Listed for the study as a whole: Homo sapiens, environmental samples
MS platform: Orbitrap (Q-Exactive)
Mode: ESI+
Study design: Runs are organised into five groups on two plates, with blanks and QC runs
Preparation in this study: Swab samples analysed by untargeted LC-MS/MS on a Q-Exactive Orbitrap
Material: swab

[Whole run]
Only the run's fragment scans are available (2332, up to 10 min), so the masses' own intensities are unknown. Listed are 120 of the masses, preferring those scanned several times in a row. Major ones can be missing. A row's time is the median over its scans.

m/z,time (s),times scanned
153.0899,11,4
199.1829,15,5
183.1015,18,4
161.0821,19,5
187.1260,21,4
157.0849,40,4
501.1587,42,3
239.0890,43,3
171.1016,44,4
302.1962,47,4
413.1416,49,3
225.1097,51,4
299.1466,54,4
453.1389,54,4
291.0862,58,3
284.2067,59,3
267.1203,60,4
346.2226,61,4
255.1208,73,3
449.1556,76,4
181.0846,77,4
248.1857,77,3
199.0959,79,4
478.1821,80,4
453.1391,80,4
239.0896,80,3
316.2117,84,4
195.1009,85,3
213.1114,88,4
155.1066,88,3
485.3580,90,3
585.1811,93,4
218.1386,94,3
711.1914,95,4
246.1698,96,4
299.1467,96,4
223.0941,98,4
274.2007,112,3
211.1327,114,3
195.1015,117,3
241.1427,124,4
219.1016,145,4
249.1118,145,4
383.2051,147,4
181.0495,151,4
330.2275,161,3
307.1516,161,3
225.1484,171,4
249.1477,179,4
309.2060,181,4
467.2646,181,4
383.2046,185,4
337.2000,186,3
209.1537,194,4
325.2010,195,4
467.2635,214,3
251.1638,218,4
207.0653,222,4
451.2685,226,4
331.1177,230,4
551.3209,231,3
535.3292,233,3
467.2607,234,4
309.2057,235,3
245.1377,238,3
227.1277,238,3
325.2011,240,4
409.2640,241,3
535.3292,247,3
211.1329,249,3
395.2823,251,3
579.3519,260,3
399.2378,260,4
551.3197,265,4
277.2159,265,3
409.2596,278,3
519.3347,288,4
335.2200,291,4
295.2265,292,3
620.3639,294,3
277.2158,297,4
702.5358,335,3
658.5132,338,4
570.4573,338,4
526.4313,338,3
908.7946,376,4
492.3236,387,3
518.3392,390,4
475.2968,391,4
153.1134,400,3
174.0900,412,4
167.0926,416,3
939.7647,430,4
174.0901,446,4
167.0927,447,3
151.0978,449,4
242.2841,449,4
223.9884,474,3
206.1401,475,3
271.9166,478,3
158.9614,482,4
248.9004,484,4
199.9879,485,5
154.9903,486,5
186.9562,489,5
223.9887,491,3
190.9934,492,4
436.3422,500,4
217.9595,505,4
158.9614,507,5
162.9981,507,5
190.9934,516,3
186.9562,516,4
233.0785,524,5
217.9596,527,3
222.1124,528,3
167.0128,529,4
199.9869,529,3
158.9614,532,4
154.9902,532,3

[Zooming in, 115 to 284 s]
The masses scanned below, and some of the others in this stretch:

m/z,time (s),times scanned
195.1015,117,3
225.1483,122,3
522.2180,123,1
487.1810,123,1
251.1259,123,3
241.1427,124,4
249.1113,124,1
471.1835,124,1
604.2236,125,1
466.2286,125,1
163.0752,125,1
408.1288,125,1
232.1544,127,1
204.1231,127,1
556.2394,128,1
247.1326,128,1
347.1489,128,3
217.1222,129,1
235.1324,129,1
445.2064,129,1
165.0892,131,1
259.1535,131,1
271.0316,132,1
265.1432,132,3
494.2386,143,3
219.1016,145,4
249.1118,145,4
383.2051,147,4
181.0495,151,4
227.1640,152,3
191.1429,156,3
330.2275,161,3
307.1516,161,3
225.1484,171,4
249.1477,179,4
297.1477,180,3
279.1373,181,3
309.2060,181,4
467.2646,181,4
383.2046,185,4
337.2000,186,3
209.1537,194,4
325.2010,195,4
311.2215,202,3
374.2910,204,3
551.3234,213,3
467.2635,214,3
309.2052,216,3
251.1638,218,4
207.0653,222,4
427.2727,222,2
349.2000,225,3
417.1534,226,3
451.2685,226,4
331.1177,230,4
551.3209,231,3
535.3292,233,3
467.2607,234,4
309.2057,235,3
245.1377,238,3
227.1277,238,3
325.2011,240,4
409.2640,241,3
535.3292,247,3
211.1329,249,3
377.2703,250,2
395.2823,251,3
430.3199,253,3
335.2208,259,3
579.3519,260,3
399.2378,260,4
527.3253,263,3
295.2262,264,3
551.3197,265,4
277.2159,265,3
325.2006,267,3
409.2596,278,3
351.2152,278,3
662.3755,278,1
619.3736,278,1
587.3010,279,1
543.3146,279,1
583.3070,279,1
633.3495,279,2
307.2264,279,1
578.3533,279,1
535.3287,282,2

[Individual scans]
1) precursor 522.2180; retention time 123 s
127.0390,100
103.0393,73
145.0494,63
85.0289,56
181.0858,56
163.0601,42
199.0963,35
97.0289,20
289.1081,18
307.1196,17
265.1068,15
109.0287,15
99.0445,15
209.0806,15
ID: Ion C22H36NO13+, likely [M+NH4]+ of C22H32O13; structure open.
Fragment ions: 85.0289 = C4H5O2+; 97.0289 = C5H5O2+; 99.0445 = C5H7O2+; 103.0393 = C4H7O3+; 109.0287 = C6H5O2+; 127.0390 = C6H7O3+; 145.0494 = C6H9O4+; 163.0601 = C6H11O5+; 181.0858 = C10H13O3+; 199.0963 = C10H15O4+; 209.0806 = C11H13O4+; 265.1068 = C14H17O5+

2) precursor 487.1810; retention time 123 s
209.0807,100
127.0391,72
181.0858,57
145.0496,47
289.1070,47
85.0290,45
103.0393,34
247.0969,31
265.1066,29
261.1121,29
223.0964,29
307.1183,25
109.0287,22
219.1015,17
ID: Appears at about the same time as scan 1, and together they fit one molecule, C22H32O13, as [M+NH4]+ there and [M+H-H2O]+ here. The ion is then C22H31O12+.
Fragment ions: 85.0290 = C4H5O2+; 103.0393 = C4H7O3+; 109.0287 = C6H5O2+; 127.0391 = C6H7O3+; 145.0496 = C6H9O4+; 181.0858 = C10H13O3+; 209.0807 = C11H13O4+; 219.1015 = C13H15O3+; 223.0964 = C12H15O4+; 247.0969 = C14H15O4+; 261.1121 = C15H17O4+; 265.1066 = C14H17O5+; 289.1070 = C16H17O5+; 307.1183 = C16H19O6+

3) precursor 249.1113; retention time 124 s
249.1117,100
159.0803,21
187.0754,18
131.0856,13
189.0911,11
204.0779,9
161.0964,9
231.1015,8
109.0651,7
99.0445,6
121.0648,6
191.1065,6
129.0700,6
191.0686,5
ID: Ion formula C14H17O4+; adduct and structure open.
Fragment ions: 99.0445 = C5H7O2+; 109.0651 = C7H9O+; 121.0648 = C8H9O+; 129.0700 = C10H9+; 131.0856 = C10H11+; 159.0803 = C11H11O+; 161.0964 = C11H13O+; 187.0754 = C12H11O2+; 189.0911 = C12H13O2+; 191.1065 = C12H15O2+; 204.0779 = C12H12O3+•; 231.1015 = C14H15O3+; 249.1117 = precursor

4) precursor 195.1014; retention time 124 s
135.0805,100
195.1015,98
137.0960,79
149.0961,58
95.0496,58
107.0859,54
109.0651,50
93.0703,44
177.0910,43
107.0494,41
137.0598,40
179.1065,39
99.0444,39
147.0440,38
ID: Ion formula C11H15O3+; adduct and structure open.
Fragment ions: 93.0703 = C7H9+; 95.0496 = C6H7O+; 99.0444 = C5H7O2+; 107.0494 = C7H7O+; 107.0859 = C8H11+; 109.0651 = C7H9O+; 137.0598 = C8H9O2+; 137.0960 = C9H13O+; 147.0440 = C9H7O2+; 177.0910 = C11H13O2+; 195.1015 = precursor

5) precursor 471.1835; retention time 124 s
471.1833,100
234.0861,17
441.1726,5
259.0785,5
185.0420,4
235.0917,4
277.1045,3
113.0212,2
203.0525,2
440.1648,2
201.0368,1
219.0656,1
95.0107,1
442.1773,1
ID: Ion C20H32NaO11+, likely [M+Na]+ of C20H32O11; structure open. Likely class: Benzene and substituted derivatives.
Fragment ions: 95.0107 = C3H4NaO2+; 113.0212 = C3H6NaO3+; 185.0420 = C6H10NaO5+; 201.0368 = C6H10NaO6+; 203.0525 = C6H12NaO6+; 219.0656 = C12H11O4+; 234.0861 = C11H15NaO4+•; 259.0785 = C9H16NaO7+; 277.1045 = C13H18NaO5+; 440.1648 = C19H29NaO10+•; 441.1726 = C19H30NaO10+; 471.1833 = precursor
Ranked candidates for C20H32O11 [M+Na]+: COc1cc(CCCO)cc(OC)c1OC(CO)COC1OC(CO)C(O)C(O)C1O (in silico) 0.19; COc1cc(OC(CO)COC2OC(CO)C(O)C(O)C2O)c(OC)cc1CCCO 0.13; none of these 0.68

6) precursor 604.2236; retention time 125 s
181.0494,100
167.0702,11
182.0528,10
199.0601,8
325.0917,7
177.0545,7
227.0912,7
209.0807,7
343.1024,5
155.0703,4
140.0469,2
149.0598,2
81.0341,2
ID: Ion C26H38NO15+, likely [M+NH4]+ of C26H34O15; structure open. Likely class: Tannins.
Fragment ions: 155.0703 = C8H11O3+; 167.0702 = C9H11O3+; 177.0545 = C10H9O3+; 181.0494 = C9H9O4+; 199.0601 = C9H11O5+; 209.0807 = C11H13O4+; 227.0912 = C11H15O5+; 325.0917 = C15H17O8+; 343.1024 = C15H19O9+
Ranked candidates for C26H34O15 [M+NH4]+: COc1cc(C(=O)OCC2OC(OC(CO)C(O)c3cc(OC)c(O)c(OC)c3)C(O)C(O)C2O)cc(OC)c1O 0.45; COc1cc(C(=O)OCC2OC(Oc3c(OC)cc(C(O)C(O)CO)cc3OC)C(O)C(O)C2O)cc(OC)c1O (in silico) 0.10; none of these 0.45

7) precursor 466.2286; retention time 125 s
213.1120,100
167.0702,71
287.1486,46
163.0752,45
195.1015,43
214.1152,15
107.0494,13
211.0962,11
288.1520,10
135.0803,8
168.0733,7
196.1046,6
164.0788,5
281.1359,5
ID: Elutes with scan 5, and together they fit one molecule, C20H32O11, as [M+Na]+ there and [M+NH4]+ here. The ion is then C20H36NO11+.
Fragment ions: 107.0494 = C7H7O+; 163.0752 = C10H11O2+; 167.0702 = C9H11O3+; 195.1015 = C11H15O3+; 211.0962 = C11H15O4+; 213.1120 = C11H17O4+; 287.1486 = C14H23O6+
Ranked candidates for C20H32O11 [M+NH4]+: COc1cc(CCCO)cc(OC)c1OC(CO)COC1OC(CO)C(O)C(O)C1O (in silico) 0.14; COc1cc(OC(CO)COC2OC(CO)C(O)C(O)C2O)c(OC)cc1CCCO 0.06; none of these 0.80

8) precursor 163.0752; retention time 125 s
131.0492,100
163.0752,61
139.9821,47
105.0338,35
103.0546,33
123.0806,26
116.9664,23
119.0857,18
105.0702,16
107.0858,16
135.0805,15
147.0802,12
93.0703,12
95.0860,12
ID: Ion formula C10H11O2+; adduct and structure open.
Fragment ions: 93.0703 = C7H9+; 103.0546 = C8H7+; 105.0338 = C7H5O+; 105.0702 = C8H9+; 107.0858 = C8H11+; 119.0857 = C9H11+; 131.0492 = C9H7O+; 163.0752 = precursor

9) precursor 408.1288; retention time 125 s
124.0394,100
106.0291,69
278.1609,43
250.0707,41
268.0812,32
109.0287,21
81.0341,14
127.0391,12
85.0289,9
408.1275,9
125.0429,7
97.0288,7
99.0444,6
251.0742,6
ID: Ion C19H22NO9+, likely [M+H]+ of C19H21NO9; structure open. Likely class: Organooxygen compounds.
Fragment ions: 81.0341 = C5H5O+; 85.0289 = C4H5O2+; 97.0288 = C5H5O2+; 99.0444 = C5H7O2+; 106.0291 = C6H4NO+; 109.0287 = C6H5O2+; 124.0394 = C6H6NO2+; 127.0391 = C6H7O3+; 250.0707 = C12H12NO5+; 268.0812 = C12H14NO6+; 408.1275 = precursor
Ranked candidates for C19H21NO9 [M+H]+: COc1cc(O)ccc1OC1OC(COC(=O)c2cccnc2)C(O)C(O)C1O (in silico) 0.07; COc1cc(OC2OC(COC(=O)c3cccnc3)C(O)C(O)C2O)ccc1O (in silico) 0.03; none of these 0.90

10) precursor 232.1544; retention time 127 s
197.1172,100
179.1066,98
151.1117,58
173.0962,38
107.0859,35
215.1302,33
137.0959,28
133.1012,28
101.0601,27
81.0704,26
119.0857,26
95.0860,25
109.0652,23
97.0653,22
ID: Ion formula C11H22NO4+; adduct and structure open.
Fragment ions: 81.0704 = C6H9+; 95.0860 = C7H11+; 97.0653 = C6H9O+; 101.0601 = C5H9O2+; 107.0859 = C8H11+; 109.0652 = C7H9O+; 119.0857 = C9H11+; 137.0959 = C9H13O+; 151.1117 = C10H15O+; 179.1066 = C11H15O2+; 197.1172 = C11H17O3+

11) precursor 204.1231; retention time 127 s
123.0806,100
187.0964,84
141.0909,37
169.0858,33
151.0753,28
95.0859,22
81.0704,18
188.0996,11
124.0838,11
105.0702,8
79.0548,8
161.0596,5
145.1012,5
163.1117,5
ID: Ion formula C9H18NO4+; adduct and structure open.
Fragment ions: 79.0548 = C6H7+; 81.0704 = C6H9+; 95.0859 = C7H11+; 105.0702 = C8H9+; 141.0909 = C8H13O2+; 151.0753 = C9H11O2+; 169.0858 = C9H13O3+; 187.0964 = C9H15O4+

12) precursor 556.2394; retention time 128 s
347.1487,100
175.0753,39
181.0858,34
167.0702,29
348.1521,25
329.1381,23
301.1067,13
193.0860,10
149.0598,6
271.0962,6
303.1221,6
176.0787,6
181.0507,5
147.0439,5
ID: Ion C26H38NO12+, likely [M+NH4]+ of C26H34O12; structure open. Likely class: 2-arylbenzofuran flavonoids.
Fragment ions: 147.0439 = C9H7O2+; 149.0598 = C9H9O2+; 167.0702 = C9H11O3+; 175.0753 = C11H11O2+; 181.0858 = C10H13O3+; 193.0860 = C11H13O3+; 271.0962 = C16H15O4+; 301.1067 = C17H17O5+; 303.1221 = C17H19O5+; 329.1381 = C19H21O5+; 347.1487 = C19H23O6+

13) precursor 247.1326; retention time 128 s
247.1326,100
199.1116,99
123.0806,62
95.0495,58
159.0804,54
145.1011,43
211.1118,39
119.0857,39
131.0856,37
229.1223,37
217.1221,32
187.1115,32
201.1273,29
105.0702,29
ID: Ion formula C15H19O3+; adduct and structure open.
Fragment ions: 95.0495 = C6H7O+; 105.0702 = C8H9+; 119.0857 = C9H11+; 131.0856 = C10H11+; 145.1011 = C11H13+; 159.0804 = C11H11O+; 187.1115 = C13H15O+; 199.1116 = C14H15O+; 201.1273 = C14H17O+; 211.1118 = C15H15O+; 217.1221 = C14H17O2+; 229.1223 = C15H17O2+; 247.1326 = precursor

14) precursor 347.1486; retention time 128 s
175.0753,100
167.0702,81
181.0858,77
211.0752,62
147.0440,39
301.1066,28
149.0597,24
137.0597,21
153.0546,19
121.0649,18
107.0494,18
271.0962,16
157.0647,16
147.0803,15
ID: Ion formula C19H23O6+; adduct and structure open.
Fragment ions: 107.0494 = C7H7O+; 121.0649 = C8H9O+; 137.0597 = C8H9O2+; 147.0440 = C9H7O2+; 147.0803 = C10H11O+; 149.0597 = C9H9O2+; 153.0546 = C8H9O3+; 157.0647 = C11H9O+; 167.0702 = C9H11O3+; 175.0753 = C11H11O2+; 181.0858 = C10H13O3+; 211.0752 = C14H11O2+; 271.0962 = C16H15O4+; 301.1066 = C17H17O5+

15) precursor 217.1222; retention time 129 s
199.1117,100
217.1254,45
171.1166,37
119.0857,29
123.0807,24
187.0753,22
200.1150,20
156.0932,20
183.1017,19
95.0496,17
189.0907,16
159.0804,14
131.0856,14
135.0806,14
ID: Ion formula C14H17O2+; adduct and structure open.
Fragment ions: 95.0496 = C6H7O+; 119.0857 = C9H11+; 131.0856 = C10H11+; 156.0932 = C12H12+•; 159.0804 = C11H11O+; 171.1166 = C13H15+; 187.0753 = C12H11O2+; 189.0907 = C12H13O2+; 199.1117 = C14H15O+

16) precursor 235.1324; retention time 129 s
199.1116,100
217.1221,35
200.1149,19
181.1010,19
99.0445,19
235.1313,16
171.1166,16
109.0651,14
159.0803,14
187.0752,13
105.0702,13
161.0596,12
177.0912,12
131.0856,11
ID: Ion formula C14H19O3+; adduct and structure open.
Fragment ions: 99.0445 = C5H7O2+; 105.0702 = C8H9+; 109.0651 = C7H9O+; 131.0856 = C10H11+; 159.0803 = C11H11O+; 161.0596 = C10H9O2+; 171.1166 = C13H15+; 177.0912 = C11H13O2+; 181.1010 = C14H13+; 187.0752 = C12H11O2+; 199.1116 = C14H15O+; 217.1221 = C14H17O2+; 235.1313 = precursor

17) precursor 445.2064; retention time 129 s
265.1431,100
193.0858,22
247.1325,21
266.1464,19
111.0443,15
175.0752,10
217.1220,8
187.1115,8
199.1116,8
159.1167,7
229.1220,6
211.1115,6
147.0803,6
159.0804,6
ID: [M+H]+ of C21H32O10; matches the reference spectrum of CC(C=CC1(O)C2(C)COC1(C)CC(OC1OC(CO)C(O)C(O)C1O)C2)=CC(=O)O. Isomers are not excluded.
Fragment ions: 111.0443 = C6H7O2+; 147.0803 = C10H11O+; 159.0804 = C11H11O+; 159.1167 = C12H15+; 175.0752 = C11H11O2+; 187.1115 = C13H15O+; 193.0858 = C11H13O3+; 199.1116 = C14H15O+; 211.1115 = C15H15O+; 217.1220 = C14H17O2+; 229.1220 = C15H17O2+; 247.1325 = C15H19O3+; 265.1431 = C15H21O4+

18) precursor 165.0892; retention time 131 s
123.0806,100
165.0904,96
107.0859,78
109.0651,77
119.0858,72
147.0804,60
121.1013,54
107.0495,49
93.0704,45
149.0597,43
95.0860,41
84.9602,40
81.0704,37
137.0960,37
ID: Ion formula C10H13O2+; adduct and structure open.
Fragment ions: 81.0704 = C6H9+; 93.0704 = C7H9+; 95.0860 = C7H11+; 107.0495 = C7H7O+; 107.0859 = C8H11+; 109.0651 = C7H9O+; 119.0858 = C9H11+; 137.0960 = C9H13O+; 147.0804 = C10H11O+; 149.0597 = C9H9O2+; 165.0904 = precursor

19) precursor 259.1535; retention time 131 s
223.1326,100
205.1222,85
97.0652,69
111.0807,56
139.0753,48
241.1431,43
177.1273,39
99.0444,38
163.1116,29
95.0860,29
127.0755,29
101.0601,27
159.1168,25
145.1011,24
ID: Ion formula C13H23O5+; adduct and structure open.
Fragment ions: 95.0860 = C7H11+; 97.0652 = C6H9O+; 99.0444 = C5H7O2+; 101.0601 = C5H9O2+; 111.0807 = C7H11O+; 127.0755 = C7H11O2+; 139.0753 = C8H11O2+; 145.1011 = C11H13+; 159.1168 = C12H15+; 163.1116 = C11H15O+; 177.1273 = C12H17O+; 205.1222 = C13H17O2+; 223.1326 = C13H19O3+; 241.1431 = C13H21O4+

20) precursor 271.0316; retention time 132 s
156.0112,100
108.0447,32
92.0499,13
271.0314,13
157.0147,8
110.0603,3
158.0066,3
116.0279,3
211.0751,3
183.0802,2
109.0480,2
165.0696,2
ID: [M+H]+ of sulfamethizole (C9H10N4O2S2); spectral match. O=S(=O)(Nc1nnc(C)s1)c1ccc(N)cc1.
Fragment ions: 92.0499 = C6H6N+ from *c1ccc(N)cc1; 108.0447 = C6H6NO+; 116.0279 = C3H6N3S+; 156.0112 = C6H6NO2S+ from *S(=O)(=O)c1ccc(N)cc1; 271.0314 = precursor

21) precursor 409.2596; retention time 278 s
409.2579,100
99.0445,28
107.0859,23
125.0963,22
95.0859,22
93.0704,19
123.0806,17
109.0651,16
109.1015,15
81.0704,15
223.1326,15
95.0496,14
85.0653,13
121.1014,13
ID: Low-mass fragments fit 109.1015 C8H13+, 109.0651 C7H9O+, 107.0859 C8H11+, 99.0445 C5H7O2+, 95.0859 C7H11+, 95.0496 C6H7O+, 93.0704 C7H9+, 85.0653 C5H9O+, 81.0704 C6H9+. Tentative formulas, best first: C23H37O6+ 0.46. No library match. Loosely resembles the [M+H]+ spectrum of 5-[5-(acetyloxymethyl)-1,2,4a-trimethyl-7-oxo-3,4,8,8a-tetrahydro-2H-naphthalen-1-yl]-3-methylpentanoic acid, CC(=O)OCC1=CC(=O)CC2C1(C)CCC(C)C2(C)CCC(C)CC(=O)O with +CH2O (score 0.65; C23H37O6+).

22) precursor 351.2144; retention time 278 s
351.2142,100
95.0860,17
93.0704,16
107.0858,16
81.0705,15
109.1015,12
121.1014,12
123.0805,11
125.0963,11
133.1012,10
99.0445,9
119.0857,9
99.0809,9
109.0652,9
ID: Ion formula probably C18H32NaO5+.
Fragment ions: 81.0705 = C6H9+; 93.0704 = C7H9+; 95.0860 = C7H11+; 99.0445 = C5H7O2+; 99.0809 = C6H11O+; 107.0858 = C8H11+; 109.0652 = C7H9O+; 109.1015 = C8H13+; 119.0857 = C9H11+; 351.2142 = precursor

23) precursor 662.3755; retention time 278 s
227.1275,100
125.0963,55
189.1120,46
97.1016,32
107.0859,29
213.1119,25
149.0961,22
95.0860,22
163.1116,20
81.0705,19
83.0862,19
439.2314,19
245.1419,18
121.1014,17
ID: Ion formula probably C32H56NO13+. A better scan would help confirm this.
Fragment ions: 81.0705 = C6H9+; 83.0862 = C6H11+; 95.0860 = C7H11+; 97.1016 = C7H13+; 107.0859 = C8H11+; 163.1116 = C11H15O+; 189.1120 = C9H17O4+; 213.1119 = C11H17O4+; 227.1275 = C12H19O4+; 245.1419 = C15H19NO2+•; 439.2314 = C23H35O8+

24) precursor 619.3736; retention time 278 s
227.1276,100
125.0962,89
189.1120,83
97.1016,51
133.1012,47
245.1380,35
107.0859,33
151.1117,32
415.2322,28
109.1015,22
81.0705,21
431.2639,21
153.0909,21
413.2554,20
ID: Low-mass fragments fit 151.1117 C10H15O+, 109.1015 C8H13+, 107.0859 C8H11+, 97.1016 C7H13+, 81.0705 C6H9+. No confident formula. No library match.

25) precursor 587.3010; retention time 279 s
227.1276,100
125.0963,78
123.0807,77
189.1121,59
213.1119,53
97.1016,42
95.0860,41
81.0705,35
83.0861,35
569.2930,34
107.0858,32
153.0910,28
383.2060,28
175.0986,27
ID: Mass differences fit H2O to 569.2930. Tentative formulas, best first: C24H47N2O14+ 0.51. If right, neutral C24H46N2O14, [M+H]+. Assuming C24H47N2O14+: assigned ions: 569.2930 C24H45N2O13+, 227.1276 C12H19O4+, 213.1119 C11H17O4+, 189.1121 C9H17O4+, 107.0858 C8H11+, 97.1016 C7H13+, 95.0860 C7H11+, 83.0861 C6H11+, 81.0705 C6H9+. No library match.

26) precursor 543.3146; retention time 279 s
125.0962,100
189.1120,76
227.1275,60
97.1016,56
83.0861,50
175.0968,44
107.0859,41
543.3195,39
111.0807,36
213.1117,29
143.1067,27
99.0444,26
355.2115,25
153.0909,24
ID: Ion formula probably C28H47O10+.
Fragment ions: 83.0861 = C6H11+; 97.1016 = C7H13+; 99.0444 = C5H7O2+; 107.0859 = C8H11+; 111.0807 = C7H11O+; 143.1067 = C8H15O2+; 175.0968 = C8H15O4+; 189.1120 = C9H17O4+; 213.1117 = C11H17O4+; 227.1275 = C12H19O4+; 355.2115 = C19H31O6+; 543.3195 = precursor

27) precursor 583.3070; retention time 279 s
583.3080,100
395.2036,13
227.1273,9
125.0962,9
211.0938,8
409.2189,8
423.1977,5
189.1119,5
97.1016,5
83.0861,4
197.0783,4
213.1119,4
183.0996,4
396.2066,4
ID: Ion formula probably C28H48NaO11+.
Fragment ions: 83.0861 = C6H11+; 97.1016 = C7H13+; 183.0996 = C8H16NaO3+; 189.1119 = C9H17O4+; 197.0783 = C8H14NaO4+; 211.0938 = C9H16NaO4+; 213.1119 = C11H17O4+; 227.1273 = C12H19O4+; 395.2036 = C19H32NaO7+; 409.2189 = C20H34NaO7+; 423.1977 = C20H32NaO8+; 583.3080 = precursor

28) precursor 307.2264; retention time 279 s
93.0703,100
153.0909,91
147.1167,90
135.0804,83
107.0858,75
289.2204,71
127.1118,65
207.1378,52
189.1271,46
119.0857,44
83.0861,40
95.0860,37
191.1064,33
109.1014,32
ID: Ion C19H31O3+, likely [M+H]+ of C19H30O3; structure open.
Fragment ions: 83.0861 = C6H11+; 93.0703 = C7H9+; 95.0860 = C7H11+; 107.0858 = C8H11+; 109.1014 = C8H13+; 119.0857 = C9H11+; 127.1118 = C8H15O+; 147.1167 = C11H15+; 189.1271 = C13H17O+; 191.1064 = C12H15O2+; 207.1378 = C13H19O2+

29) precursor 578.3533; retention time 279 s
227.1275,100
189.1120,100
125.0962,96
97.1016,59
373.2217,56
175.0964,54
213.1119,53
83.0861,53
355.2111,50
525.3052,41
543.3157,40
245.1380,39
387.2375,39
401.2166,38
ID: Ion formula probably C28H52NO11+.
Fragment ions: 83.0861 = C6H11+; 97.1016 = C7H13+; 175.0964 = C8H15O4+; 189.1120 = C9H17O4+; 213.1119 = C11H17O4+; 227.1275 = C12H19O4+; 245.1380 = C12H21O5+; 355.2111 = C19H31O6+; 373.2217 = C19H33O7+; 387.2375 = C20H35O7+; 401.2166 = C20H33O8+; 525.3052 = C28H45O9+; 543.3157 = C28H47O10+

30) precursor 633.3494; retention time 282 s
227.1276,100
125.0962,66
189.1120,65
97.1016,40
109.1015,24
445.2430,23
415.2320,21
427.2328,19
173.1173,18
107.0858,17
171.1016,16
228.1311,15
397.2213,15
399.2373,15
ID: Tentative formulas, best first: C31H53O13+ 0.60. If right, neutral C31H52O13, [M+H]+. Assuming C31H53O13+: peaks explained: 445.2430 C22H37O9+, 427.2328 C22H35O8+, 415.2320 C21H35O8+, 399.2373 C21H35O7+, 397.2213 C21H33O7+, 227.1276 C12H19O4+, 189.1120 C9H17O4+, 173.1173 C9H17O3+, 171.1016 C9H15O3+, 109.1015 C8H13+, 107.0858 C8H11+, 97.1016 C7H13+. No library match.

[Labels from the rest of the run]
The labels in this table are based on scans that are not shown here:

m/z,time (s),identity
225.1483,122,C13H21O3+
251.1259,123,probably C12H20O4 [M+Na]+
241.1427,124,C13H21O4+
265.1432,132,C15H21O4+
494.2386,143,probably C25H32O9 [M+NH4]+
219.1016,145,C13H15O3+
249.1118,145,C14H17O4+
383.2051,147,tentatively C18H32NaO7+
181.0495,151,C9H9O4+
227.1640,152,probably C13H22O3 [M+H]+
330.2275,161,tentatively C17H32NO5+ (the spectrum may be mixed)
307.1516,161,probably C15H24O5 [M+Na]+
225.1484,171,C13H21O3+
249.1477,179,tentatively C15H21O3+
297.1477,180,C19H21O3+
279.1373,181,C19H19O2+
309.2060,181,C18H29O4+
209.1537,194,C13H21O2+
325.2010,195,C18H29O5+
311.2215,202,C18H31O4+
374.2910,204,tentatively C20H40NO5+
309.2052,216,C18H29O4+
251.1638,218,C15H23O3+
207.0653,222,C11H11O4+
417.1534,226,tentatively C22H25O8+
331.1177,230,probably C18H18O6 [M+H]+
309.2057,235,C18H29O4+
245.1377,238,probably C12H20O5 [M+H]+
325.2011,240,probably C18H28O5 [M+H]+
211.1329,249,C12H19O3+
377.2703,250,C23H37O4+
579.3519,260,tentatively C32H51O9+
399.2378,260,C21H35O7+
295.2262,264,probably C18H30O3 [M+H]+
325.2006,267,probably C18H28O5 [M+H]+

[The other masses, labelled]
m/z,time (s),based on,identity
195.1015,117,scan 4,C11H15O3+
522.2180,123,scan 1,probably C22H32O13 [M+NH4]+
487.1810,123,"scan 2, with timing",probably [M+H-H2O]+ of the molecule that gives 522.2180 (C22H32O13)
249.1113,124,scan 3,C14H17O4+
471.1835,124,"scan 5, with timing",probably [M+Na]+ of the molecule that gives 466.2286 (C20H32O11)
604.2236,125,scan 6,probably C26H34O15 [M+NH4]+
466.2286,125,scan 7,probably C20H32O11 [M+NH4]+
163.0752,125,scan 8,C10H11O2+
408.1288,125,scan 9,probably C19H21NO9 [M+H]+
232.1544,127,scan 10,C11H22NO4+
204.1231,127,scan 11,C9H18NO4+
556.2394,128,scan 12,probably C26H34O12 [M+NH4]+
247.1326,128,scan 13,C15H19O3+
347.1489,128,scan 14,C19H23O6+
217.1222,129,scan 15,C14H17O2+
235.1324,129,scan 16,C14H19O3+
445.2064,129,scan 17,"putatively CC(C=CC1(O)C2(C)COC1(C)CC(OC1OC(CO)C(O)C(O)C1O)C2)=CC(=O)O or an isomer, C21H32O10 [M+H]+"
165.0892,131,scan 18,C10H13O2+
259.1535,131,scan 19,C13H23O5+
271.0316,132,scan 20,"putatively sulfamethizole, C9H10N4O2S2 [M+H]+, often an added standard"
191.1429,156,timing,probably [M+H-2H2O]+ of the molecule that gives 227.1640 (C13H22O3)
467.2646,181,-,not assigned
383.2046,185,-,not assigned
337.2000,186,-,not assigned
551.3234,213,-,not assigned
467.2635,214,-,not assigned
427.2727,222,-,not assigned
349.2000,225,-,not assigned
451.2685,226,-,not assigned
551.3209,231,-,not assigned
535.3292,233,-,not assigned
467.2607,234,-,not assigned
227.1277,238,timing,probably [M+H-H2O]+ of the molecule that gives 245.1377 (C12H20O5)
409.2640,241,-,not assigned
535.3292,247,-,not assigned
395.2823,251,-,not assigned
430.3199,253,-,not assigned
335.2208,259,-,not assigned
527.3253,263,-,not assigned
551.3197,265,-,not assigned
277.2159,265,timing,probably [M+H-H2O]+ of the molecule that gives 295.2262 (C18H30O3)
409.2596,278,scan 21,not assigned
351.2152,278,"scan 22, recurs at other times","tentatively C18H32NaO5+ (perhaps background, or a peak's tail)"
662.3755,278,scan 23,tentatively C32H56NO13+
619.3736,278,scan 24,not assigned
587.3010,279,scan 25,not assigned
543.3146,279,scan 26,tentatively C28H47O10+
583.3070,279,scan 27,tentatively C28H48NaO11+
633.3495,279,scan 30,not assigned
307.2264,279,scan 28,probably C19H30O3 [M+H]+
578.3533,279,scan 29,tentatively C28H52NO11+
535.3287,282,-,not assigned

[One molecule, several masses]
- At 123 s, 2 masses probably come from one molecule, C22H32O13: 522.2180 [M+NH4]+ and 487.1810 [M+H-H2O]+.
- At 125 s, 2 masses probably come from one molecule, C20H32O11: 466.2286 [M+NH4]+ and 471.1835 [M+Na]+.
- At 152 s, 2 masses probably come from one molecule, C13H22O3: 227.1640 [M+H]+ and 191.1429 [M+H-2H2O]+.
- At 238 s, 2 masses probably come from one molecule, C12H20O5: 245.1377 [M+H]+ and 227.1277 [M+H-H2O]+.
- At 264 s, 2 masses probably come from one molecule, C18H30O3: 295.2262 [M+H]+ and 277.2159 [M+H-H2O]+.